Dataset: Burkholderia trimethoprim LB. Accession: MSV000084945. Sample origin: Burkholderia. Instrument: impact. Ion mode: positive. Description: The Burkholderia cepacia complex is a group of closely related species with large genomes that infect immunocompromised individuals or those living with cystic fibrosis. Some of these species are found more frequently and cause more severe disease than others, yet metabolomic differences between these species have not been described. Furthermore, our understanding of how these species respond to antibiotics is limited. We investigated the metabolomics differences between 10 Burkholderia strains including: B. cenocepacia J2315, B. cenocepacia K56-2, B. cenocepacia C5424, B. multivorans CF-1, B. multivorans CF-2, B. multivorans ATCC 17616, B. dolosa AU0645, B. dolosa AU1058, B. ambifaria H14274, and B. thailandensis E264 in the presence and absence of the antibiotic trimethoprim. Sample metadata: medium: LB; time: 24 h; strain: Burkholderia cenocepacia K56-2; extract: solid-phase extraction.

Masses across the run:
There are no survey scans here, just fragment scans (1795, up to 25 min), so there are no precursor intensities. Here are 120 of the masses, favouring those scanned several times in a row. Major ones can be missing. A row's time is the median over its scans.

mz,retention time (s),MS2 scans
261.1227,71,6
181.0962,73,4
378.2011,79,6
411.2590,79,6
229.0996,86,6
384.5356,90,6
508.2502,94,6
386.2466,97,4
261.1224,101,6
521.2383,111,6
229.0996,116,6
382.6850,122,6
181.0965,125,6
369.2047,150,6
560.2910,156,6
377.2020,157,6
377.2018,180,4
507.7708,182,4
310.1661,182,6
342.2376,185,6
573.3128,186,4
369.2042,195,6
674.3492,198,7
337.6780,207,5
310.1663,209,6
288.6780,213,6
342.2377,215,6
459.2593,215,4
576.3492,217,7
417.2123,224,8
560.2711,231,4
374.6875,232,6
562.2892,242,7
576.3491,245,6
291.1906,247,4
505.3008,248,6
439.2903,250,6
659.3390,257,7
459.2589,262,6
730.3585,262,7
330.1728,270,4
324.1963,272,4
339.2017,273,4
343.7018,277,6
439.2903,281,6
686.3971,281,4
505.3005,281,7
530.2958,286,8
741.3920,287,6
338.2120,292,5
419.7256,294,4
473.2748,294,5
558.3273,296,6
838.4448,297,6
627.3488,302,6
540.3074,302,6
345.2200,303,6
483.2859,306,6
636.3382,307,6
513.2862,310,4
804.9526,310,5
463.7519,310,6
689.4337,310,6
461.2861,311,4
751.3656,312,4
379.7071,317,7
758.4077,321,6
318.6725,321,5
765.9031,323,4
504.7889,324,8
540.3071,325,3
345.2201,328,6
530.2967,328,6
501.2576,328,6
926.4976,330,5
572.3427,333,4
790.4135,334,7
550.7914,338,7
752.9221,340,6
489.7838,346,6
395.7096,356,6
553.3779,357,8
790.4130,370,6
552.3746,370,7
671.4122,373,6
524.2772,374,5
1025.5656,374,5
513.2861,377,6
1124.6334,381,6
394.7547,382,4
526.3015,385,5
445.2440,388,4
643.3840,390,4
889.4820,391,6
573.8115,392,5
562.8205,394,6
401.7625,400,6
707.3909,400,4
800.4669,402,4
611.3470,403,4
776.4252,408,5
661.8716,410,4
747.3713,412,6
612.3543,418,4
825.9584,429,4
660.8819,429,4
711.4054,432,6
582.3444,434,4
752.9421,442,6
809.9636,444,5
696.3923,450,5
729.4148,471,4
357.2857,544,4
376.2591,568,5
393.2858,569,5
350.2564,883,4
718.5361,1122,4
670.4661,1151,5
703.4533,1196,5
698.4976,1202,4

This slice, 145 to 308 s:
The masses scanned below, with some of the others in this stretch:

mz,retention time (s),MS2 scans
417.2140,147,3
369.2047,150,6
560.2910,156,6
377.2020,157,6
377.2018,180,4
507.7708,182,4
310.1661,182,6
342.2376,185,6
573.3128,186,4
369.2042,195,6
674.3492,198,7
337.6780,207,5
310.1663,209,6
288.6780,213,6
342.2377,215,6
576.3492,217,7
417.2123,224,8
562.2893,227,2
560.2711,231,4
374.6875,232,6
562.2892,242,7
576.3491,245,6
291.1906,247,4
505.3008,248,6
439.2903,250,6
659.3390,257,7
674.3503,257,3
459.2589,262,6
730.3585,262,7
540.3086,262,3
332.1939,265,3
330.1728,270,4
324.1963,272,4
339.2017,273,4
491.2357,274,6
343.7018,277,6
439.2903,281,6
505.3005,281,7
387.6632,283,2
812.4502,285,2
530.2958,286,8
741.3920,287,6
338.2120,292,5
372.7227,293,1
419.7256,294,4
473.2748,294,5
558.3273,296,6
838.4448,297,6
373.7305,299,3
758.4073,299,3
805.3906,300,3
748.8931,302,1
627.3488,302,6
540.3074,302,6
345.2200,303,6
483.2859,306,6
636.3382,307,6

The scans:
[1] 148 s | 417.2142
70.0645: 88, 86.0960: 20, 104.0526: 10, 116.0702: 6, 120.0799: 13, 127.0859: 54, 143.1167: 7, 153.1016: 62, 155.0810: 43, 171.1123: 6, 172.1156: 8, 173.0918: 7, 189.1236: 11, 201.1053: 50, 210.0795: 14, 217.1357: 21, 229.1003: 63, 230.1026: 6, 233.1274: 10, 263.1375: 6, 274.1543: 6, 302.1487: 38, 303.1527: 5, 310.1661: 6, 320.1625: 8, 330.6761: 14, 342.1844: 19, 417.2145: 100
Likely formula C18H32N4O5S ([M+H]+, ion C18H33N4O5S+). (p = 0.75).
Possible structures for C18H32N4O5S [M+H]+ (probability):
  CSCCC(NC(=O)C1CCCN1)C(=O)NC(CC(C)C)C(=O)NCC(=O)O (in silico), p=0.13
  none of these, p=0.87
Fragment ions:
  m/z 417.2145 C18H33N4O5S+ precursor
  m/z 342.1844 C16H28N3O3S+ (C2H5NO2 lost)
  m/z 320.1625 C13H26N3O4S+ (C5H7NO lost)
  m/z 302.1487 C16H20N3O3+
  m/z 274.1543 C15H20N3O2+
  m/z 263.1375 C14H19N2O3+
  m/z 233.1274 C13H17N2O2+
  m/z 217.1357 C10H21N2OS+
  m/z 210.0795 C7H16NO4S+
  m/z 201.1053 C9H17N2OS+
  m/z 189.1236 C8H17N2O3+
  m/z 173.0918 C7H13N2O3+
  m/z 172.1156 C9H18NS+
  m/z 171.1123 C8H15N2O2+
  m/z 155.0810 C7H11N2O2+
  m/z 153.1016 C8H13N2O+
  m/z 143.1167 C7H15N2O+
  m/z 127.0859 C6H11N2O+
  m/z 116.0702 C5H10NO2+
  m/z 104.0526 C4H10NS+
  m/z 86.0960 C5H12N+
  m/z 70.0645 C4H8N+

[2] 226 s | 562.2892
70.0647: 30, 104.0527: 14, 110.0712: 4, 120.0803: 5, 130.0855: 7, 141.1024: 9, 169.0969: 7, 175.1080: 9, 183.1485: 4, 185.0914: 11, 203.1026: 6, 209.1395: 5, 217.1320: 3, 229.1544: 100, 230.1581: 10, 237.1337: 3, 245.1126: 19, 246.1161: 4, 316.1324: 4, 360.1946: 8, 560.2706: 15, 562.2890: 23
Likely formula C24H43N5O8S ([M+H]+, ion C24H44N5O8S+). (p = 0.92).
Fragment ions:
  m/z 562.2890 C24H44N5O8S+ precursor
  m/z 360.1946 C16H30N3O4S+
  m/z 245.1126 C10H17N2O5+
  m/z 229.1544 C11H21N2O3+
  m/z 209.1395 C10H17N4O+
  m/z 203.1026 C8H15N2O4+
  m/z 185.0914 C8H13N2O3+
  m/z 175.1080 C7H15N2O3+
  m/z 169.0969 C8H13N2O2+
  m/z 141.1024 C7H13N2O+
  m/z 130.0855 C6H12NO2+
  m/z 104.0527 C4H10NS+
  m/z 70.0647 C4H8N+

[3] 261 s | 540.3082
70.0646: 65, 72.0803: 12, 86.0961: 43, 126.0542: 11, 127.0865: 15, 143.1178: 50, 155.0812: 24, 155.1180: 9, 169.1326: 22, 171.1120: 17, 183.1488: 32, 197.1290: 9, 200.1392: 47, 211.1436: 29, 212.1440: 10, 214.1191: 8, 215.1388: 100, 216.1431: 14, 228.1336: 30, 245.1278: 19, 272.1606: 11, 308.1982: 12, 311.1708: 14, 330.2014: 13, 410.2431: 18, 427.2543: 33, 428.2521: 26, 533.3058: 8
Low-mass fragments fit 155.1180 C8H15N2O+, 143.1178 C7H15N2O+, 86.0961 C5H12N+, 72.0803 C4H10N+, 70.0646 C4H8N+. Possible markers: 86.0961 (leucine or isoleucine immonium), 70.0646 (proline immonium).

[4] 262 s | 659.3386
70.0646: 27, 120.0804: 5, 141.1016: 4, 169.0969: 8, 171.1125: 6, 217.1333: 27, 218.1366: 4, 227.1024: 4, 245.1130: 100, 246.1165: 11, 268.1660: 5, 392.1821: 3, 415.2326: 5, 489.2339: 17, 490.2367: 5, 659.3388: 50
[M+H]+ of C32H46N6O9; probably CC(NC(=O)C(N)C(C)C)C(=O)N1CCCC1C(=O)NC(Cc1ccccc1)C(=O)N1CCCC1C(=O)NC(CCC(=O)O)C(=O)O or a near isomer. (p = 0.78). Class: Carboxylic acids and derivatives.
Fragment ions:
  m/z 659.3388 C32H47N6O9+ precursor
  m/z 268.1660 C13H22N3O3+
  m/z 217.1333 C13H17N2O+
  m/z 171.1125 C8H15N2O2+
  m/z 169.0969 C8H13N2O2+
  m/z 70.0646 C4H8N+

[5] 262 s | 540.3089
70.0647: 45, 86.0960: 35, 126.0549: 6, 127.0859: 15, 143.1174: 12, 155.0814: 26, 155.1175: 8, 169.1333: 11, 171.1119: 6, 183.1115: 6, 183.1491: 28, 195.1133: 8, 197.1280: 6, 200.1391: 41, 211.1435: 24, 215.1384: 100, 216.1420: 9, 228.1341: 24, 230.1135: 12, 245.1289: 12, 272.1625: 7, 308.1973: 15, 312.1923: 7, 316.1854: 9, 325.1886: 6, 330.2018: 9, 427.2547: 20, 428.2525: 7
Low-mass fragments fit 126.0549 C6H8NO2+, 86.0960 C5H12N+, 70.0647 C4H8N+. Possible markers: 86.0960 (leucine or isoleucine immonium), 70.0647 (proline immonium).

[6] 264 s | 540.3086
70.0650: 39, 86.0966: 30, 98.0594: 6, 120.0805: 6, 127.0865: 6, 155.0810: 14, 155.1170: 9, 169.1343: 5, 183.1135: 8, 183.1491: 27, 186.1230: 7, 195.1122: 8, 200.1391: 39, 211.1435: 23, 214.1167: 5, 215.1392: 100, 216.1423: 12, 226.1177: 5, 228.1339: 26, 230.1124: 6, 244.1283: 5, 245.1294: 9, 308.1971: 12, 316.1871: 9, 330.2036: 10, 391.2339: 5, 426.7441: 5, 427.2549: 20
Low-mass fragments fit 86.0966 C5H12N+, 70.0650 C4H8N+. Possible markers: 86.0966 (leucine or isoleucine immonium), 70.0650 (proline immonium).

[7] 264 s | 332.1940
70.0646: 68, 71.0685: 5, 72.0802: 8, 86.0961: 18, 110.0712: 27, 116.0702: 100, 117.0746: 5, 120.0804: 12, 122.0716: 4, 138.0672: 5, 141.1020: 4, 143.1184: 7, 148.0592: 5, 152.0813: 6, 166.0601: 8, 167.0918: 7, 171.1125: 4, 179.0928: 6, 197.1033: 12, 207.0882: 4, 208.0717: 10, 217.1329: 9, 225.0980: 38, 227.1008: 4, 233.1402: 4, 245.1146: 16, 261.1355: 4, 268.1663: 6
Low-mass fragments fit 143.1184 C7H15N2O+, 116.0702 C5H10NO2+, 86.0961 C5H12N+, 72.0802 C4H10N+, 70.0646 C4H8N+. Possible markers: 86.0961 (leucine or isoleucine immonium), 70.0646 (proline immonium).

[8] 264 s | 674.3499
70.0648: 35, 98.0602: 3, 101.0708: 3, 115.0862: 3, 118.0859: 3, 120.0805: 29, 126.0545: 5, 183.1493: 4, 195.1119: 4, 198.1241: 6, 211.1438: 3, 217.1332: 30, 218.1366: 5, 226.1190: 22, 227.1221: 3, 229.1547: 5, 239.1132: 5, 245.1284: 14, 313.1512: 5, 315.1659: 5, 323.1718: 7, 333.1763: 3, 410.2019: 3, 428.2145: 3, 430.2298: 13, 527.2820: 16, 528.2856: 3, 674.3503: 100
[M+H]+ of C32H47N7O9; probably CC(C)C(NC(=O)C(CO)NC(=O)C(CCC(N)=O)NC(=O)C1CCCN1C(=O)C1CCCN1C(=O)C(N)Cc1ccccc1)C(=O)O or a near isomer. (p = 0.77). Class: Polypeptides.
Fragment ions:
  m/z 674.3503 C32H48N7O9+ precursor
  m/z 410.2019 C18H28N5O6+
  m/z 333.1763 C13H25N4O6+
  m/z 245.1284 C14H17N2O2+
  m/z 229.1547 C11H21N2O3+
  m/z 226.1190 C10H16N3O3+
  m/z 217.1332 C13H17N2O+
  m/z 211.1438 C11H19N2O2+
  m/z 198.1241 C9H16N3O2+
  m/z 195.1119 C10H15N2O2+
  m/z 126.0545 C6H8NO2+
  m/z 118.0859 C5H12NO2+
  m/z 115.0862 C5H11N2O+
  m/z 101.0708 C4H9N2O+
  m/z 98.0602 C5H8NO+
  m/z 70.0648 C4H8N+

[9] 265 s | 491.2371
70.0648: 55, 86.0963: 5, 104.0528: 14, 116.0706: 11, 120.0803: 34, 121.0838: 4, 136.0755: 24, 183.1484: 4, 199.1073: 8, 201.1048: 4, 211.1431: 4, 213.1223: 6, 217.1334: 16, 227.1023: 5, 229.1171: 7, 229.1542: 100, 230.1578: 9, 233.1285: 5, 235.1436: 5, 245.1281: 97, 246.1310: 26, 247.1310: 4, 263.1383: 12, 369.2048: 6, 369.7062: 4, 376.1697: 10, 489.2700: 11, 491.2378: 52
Low-mass fragments fit 116.0706 C5H10NO2+, 86.0963 C5H12N+, 70.0648 C4H8N+. Possible markers: 70.0648 (proline immonium).

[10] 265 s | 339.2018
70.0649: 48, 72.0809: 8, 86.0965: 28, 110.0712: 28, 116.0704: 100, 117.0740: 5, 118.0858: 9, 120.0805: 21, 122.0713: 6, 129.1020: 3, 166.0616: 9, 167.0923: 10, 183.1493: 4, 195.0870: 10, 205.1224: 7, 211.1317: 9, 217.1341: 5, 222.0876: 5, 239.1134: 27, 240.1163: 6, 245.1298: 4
Candidate ion formulas, none certain: C16H27N4O4+ 0.24. Low-mass fragments fit 118.0858 C5H12NO2+, 116.0704 C5H10NO2+, 86.0965 C5H12N+, 72.0809 C4H10N+, 70.0649 C4H8N+. Possible markers: 86.0965 (leucine or isoleucine immonium), 70.0649 (proline immonium).

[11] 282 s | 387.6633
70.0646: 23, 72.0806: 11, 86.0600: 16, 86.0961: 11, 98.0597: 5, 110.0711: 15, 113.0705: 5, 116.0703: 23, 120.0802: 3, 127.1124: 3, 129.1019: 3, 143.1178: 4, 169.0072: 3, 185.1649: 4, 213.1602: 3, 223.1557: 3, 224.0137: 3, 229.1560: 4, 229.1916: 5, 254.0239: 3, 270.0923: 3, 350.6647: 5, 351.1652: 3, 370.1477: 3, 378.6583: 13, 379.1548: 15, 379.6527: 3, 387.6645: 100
Low-mass fragments fit 127.1124 C8H15O+, 116.0703 C5H10NO2+, 113.0705 C5H9N2O+, 86.0961 C5H12N+, 86.0600 C4H8NO+, 72.0806 C4H10N+, 70.0646 C4H8N+. Possible markers: 86.0961 (leucine or isoleucine immonium), 70.0646 (proline immonium).

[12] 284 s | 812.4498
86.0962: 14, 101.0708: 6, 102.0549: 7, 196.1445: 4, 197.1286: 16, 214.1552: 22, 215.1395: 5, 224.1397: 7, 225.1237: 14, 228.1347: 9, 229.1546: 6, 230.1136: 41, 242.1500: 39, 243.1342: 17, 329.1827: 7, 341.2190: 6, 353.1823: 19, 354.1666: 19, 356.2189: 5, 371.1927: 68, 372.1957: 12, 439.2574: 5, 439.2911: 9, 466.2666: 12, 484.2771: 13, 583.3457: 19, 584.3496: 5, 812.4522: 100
Likely formula C36H61N9O12 ([M+H]+, ion C36H62N9O12+). (p = 0.72).
Fragment ions:
  m/z 812.4522 C36H62N9O12+ precursor
  m/z 242.1500 C11H20N3O3+
  m/z 229.1546 C11H21N2O3+
  m/z 225.1237 C11H17N2O3+
  m/z 224.1397 C11H18N3O2+
  m/z 215.1395 C10H19N2O3+
  m/z 214.1552 C10H20N3O2+
  m/z 197.1286 C10H17N2O2+
  m/z 196.1445 C10H18N3O+
  m/z 102.0549 C4H8NO2+
  m/z 101.0708 C4H9N2O+
  m/z 86.0962 C5H12N+

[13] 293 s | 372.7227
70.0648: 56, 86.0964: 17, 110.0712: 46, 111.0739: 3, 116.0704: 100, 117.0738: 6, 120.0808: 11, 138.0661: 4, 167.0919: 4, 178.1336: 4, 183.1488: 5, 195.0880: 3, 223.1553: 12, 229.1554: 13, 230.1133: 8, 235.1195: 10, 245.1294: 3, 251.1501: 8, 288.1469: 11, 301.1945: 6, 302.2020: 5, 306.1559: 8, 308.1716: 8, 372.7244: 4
Low-mass fragments fit 116.0704 C5H10NO2+, 86.0964 C5H12N+, 70.0648 C4H8N+. Possible markers: 86.0964 (leucine or isoleucine immonium), 70.0648 (proline immonium).

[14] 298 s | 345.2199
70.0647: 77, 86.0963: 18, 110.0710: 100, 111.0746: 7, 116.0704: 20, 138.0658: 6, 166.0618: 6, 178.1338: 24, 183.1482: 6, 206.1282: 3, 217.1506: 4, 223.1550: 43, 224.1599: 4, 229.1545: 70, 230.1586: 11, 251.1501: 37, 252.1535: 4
Low-mass fragments fit 116.0704 C5H10NO2+, 86.0963 C5H12N+, 70.0647 C4H8N+. Possible markers: 86.0963 (leucine or isoleucine immonium), 70.0647 (proline immonium).

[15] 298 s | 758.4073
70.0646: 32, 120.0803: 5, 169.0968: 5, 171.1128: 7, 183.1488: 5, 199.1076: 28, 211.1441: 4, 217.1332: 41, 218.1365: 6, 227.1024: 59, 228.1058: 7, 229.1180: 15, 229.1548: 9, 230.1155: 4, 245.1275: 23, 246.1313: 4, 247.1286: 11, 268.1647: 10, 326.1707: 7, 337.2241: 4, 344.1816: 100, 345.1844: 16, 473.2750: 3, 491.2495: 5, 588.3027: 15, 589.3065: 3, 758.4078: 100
Likely formula C37H55N7O10 ([M+H]+, ion C37H56N7O10+). (p = 0.85).
Possible structures for C37H55N7O10 [M+H]+ (probability):
  CC(NC(=O)C(N)C(C)C)C(=O)N1CCCC1C(=O)NC(Cc1ccccc1)C(=O)N1CCCC1C(=O)NC(CCC(=O)O)C(=O)NC(C(=O)O)C(C)C (in silico), p=0.22
  none of these, p=0.78
Fragment ions:
  m/z 268.1647 C13H22N3O3+
  m/z 245.1275 C14H17N2O2+
  m/z 229.1548 C11H21N2O3+
  m/z 217.1332 C13H17N2O+
  m/z 211.1441 C11H19N2O2+
  m/z 199.1076 C9H15N2O3+
  m/z 171.1128 C8H15N2O2+
  m/z 169.0968 C8H13N2O2+
  m/z 70.0646 C4H8N+

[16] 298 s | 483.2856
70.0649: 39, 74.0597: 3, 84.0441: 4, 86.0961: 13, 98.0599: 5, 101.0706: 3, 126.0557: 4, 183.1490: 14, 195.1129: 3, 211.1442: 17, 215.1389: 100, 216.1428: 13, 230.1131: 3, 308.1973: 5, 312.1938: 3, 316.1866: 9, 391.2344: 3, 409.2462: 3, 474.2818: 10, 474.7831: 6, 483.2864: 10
Low-mass fragments fit 86.0961 C5H12N+, 70.0649 C4H8N+. Possible markers: 70.0649 (proline immonium).

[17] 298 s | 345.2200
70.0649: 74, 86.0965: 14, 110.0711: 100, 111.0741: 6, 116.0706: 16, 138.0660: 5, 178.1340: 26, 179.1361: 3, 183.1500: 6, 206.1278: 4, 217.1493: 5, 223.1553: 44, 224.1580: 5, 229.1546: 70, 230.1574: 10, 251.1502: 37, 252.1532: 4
Low-mass fragments fit 116.0706 C5H10NO2+, 86.0965 C5H12N+, 70.0649 C4H8N+. Possible markers: 70.0649 (proline immonium).

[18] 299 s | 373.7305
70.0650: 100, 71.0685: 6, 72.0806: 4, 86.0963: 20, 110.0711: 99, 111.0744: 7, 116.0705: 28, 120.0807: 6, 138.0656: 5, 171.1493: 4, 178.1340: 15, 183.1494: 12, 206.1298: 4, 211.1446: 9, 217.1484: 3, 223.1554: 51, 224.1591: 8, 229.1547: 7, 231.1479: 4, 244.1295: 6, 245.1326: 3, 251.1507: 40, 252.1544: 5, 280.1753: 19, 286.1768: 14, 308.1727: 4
Low-mass fragments fit 116.0705 C5H10NO2+, 86.0963 C5H12N+, 70.0650 C4H8N+. Possible markers: 86.0963 (leucine or isoleucine immonium), 70.0650 (proline immonium).

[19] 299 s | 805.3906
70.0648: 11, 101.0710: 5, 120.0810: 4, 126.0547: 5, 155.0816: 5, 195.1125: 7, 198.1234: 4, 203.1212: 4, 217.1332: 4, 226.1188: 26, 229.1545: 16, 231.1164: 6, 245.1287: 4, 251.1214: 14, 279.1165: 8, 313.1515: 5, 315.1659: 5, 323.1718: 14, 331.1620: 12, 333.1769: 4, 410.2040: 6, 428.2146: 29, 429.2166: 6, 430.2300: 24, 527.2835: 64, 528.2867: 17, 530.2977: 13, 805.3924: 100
Ion formula probably C37H57N8O10S+. (p = 0.56).
Fragment ions:
  m/z 805.3924 C37H57N8O10S+ precursor
  m/z 229.1545 C11H21N2O3+
  m/z 226.1188 C10H16N3O3+
  m/z 217.1332 C13H17N2O+
  m/z 203.1212 C9H19N2OS+
  m/z 198.1234 C9H16N3O2+
  m/z 155.0816 C7H11N2O2+
  m/z 126.0547 C6H8NO2+
  m/z 101.0710 C4H9N2O+
  m/z 70.0648 C4H8N+

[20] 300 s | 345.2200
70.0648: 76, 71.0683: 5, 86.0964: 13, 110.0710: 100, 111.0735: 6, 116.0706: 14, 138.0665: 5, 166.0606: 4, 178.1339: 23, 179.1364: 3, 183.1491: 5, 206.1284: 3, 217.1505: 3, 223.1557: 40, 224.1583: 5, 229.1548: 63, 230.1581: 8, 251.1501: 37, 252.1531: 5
Low-mass fragments fit 116.0706 C5H10NO2+, 86.0964 C5H12N+, 70.0648 C4H8N+. Possible markers: 70.0648 (proline immonium).

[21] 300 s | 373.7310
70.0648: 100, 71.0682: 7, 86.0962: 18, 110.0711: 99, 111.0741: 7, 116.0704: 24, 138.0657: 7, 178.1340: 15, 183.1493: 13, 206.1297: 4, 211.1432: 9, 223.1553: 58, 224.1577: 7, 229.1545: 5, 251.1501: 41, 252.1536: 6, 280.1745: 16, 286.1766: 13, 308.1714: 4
Low-mass fragments fit 116.0704 C5H10NO2+, 86.0962 C5H12N+, 70.0648 C4H8N+. Possible markers: 86.0962 (leucine or isoleucine immonium), 70.0648 (proline immonium).

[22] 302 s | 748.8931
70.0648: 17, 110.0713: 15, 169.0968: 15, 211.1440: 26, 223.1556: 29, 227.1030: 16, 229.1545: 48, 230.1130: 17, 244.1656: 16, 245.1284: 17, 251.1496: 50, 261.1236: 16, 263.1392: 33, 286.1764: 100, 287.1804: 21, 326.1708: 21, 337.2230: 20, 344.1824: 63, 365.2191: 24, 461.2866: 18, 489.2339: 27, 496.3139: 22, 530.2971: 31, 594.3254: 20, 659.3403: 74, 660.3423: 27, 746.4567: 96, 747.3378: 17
Low-mass fragments fit 70.0648 C4H8N+. Possible markers: 70.0648 (proline immonium).

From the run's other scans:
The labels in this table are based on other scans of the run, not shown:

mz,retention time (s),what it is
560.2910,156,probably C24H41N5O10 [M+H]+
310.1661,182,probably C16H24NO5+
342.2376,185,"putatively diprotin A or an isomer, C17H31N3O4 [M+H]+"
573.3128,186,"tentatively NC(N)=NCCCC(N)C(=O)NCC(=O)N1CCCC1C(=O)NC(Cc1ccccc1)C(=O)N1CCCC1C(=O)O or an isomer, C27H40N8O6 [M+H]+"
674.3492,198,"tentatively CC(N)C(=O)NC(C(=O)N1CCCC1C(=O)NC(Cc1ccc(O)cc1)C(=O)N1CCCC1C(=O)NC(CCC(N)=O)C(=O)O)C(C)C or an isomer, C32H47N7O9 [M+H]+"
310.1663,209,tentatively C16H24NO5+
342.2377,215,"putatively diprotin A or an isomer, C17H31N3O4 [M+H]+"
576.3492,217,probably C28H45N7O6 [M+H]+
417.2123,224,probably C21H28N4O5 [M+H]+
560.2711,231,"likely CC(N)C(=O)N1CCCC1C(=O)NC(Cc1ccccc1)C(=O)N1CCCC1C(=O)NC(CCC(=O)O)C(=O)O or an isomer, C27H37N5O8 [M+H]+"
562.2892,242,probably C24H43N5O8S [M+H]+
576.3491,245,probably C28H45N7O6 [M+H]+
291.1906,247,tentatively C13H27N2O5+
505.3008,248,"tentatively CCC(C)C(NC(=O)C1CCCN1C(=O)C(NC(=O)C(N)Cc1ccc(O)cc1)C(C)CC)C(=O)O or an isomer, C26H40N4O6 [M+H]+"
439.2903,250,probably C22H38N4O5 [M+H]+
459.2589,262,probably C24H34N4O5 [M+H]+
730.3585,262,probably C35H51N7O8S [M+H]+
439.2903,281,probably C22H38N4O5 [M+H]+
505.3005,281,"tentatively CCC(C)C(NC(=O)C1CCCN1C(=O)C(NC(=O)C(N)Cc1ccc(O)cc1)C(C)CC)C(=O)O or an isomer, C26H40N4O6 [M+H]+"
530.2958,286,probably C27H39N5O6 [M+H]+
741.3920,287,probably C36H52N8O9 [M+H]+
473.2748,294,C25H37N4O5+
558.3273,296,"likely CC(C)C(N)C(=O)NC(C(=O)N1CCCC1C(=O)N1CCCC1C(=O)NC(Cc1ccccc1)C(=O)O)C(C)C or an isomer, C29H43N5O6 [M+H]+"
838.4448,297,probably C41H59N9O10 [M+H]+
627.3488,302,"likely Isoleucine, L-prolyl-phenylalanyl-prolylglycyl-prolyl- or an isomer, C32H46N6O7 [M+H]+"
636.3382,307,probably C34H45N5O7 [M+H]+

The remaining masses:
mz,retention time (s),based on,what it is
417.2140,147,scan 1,probably C18H32N4O5S [M+H]+
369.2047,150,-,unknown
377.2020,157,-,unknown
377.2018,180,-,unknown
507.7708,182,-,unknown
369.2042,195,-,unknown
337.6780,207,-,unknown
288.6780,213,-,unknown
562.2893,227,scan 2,probably C24H43N5O8S [M+H]+
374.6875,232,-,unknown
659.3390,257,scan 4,"likely CC(NC(=O)C(N)C(C)C)C(=O)N1CCCC1C(=O)NC(Cc1ccccc1)C(=O)N1CCCC1C(=O)NC(CCC(=O)O)C(=O)O or an isomer, C32H46N6O9 [M+H]+"
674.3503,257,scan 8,"likely CC(C)C(NC(=O)C(CO)NC(=O)C(CCC(N)=O)NC(=O)C1CCCN1C(=O)C1CCCN1C(=O)C(N)Cc1ccccc1)C(=O)O or an isomer, C32H47N7O9 [M+H]+"
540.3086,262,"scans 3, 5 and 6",unknown
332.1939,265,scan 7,unknown
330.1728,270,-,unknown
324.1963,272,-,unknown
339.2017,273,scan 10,unknown
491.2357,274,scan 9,unknown
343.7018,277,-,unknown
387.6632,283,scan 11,unknown
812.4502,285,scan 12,probably C36H61N9O12 [M+H]+
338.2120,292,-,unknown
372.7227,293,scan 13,unknown
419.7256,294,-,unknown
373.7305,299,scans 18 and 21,unknown
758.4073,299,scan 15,probably C37H55N7O10 [M+H]+
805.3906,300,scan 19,tentatively C37H57N8O10S+
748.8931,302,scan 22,unknown
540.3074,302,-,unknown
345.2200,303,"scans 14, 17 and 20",unknown
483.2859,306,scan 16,unknown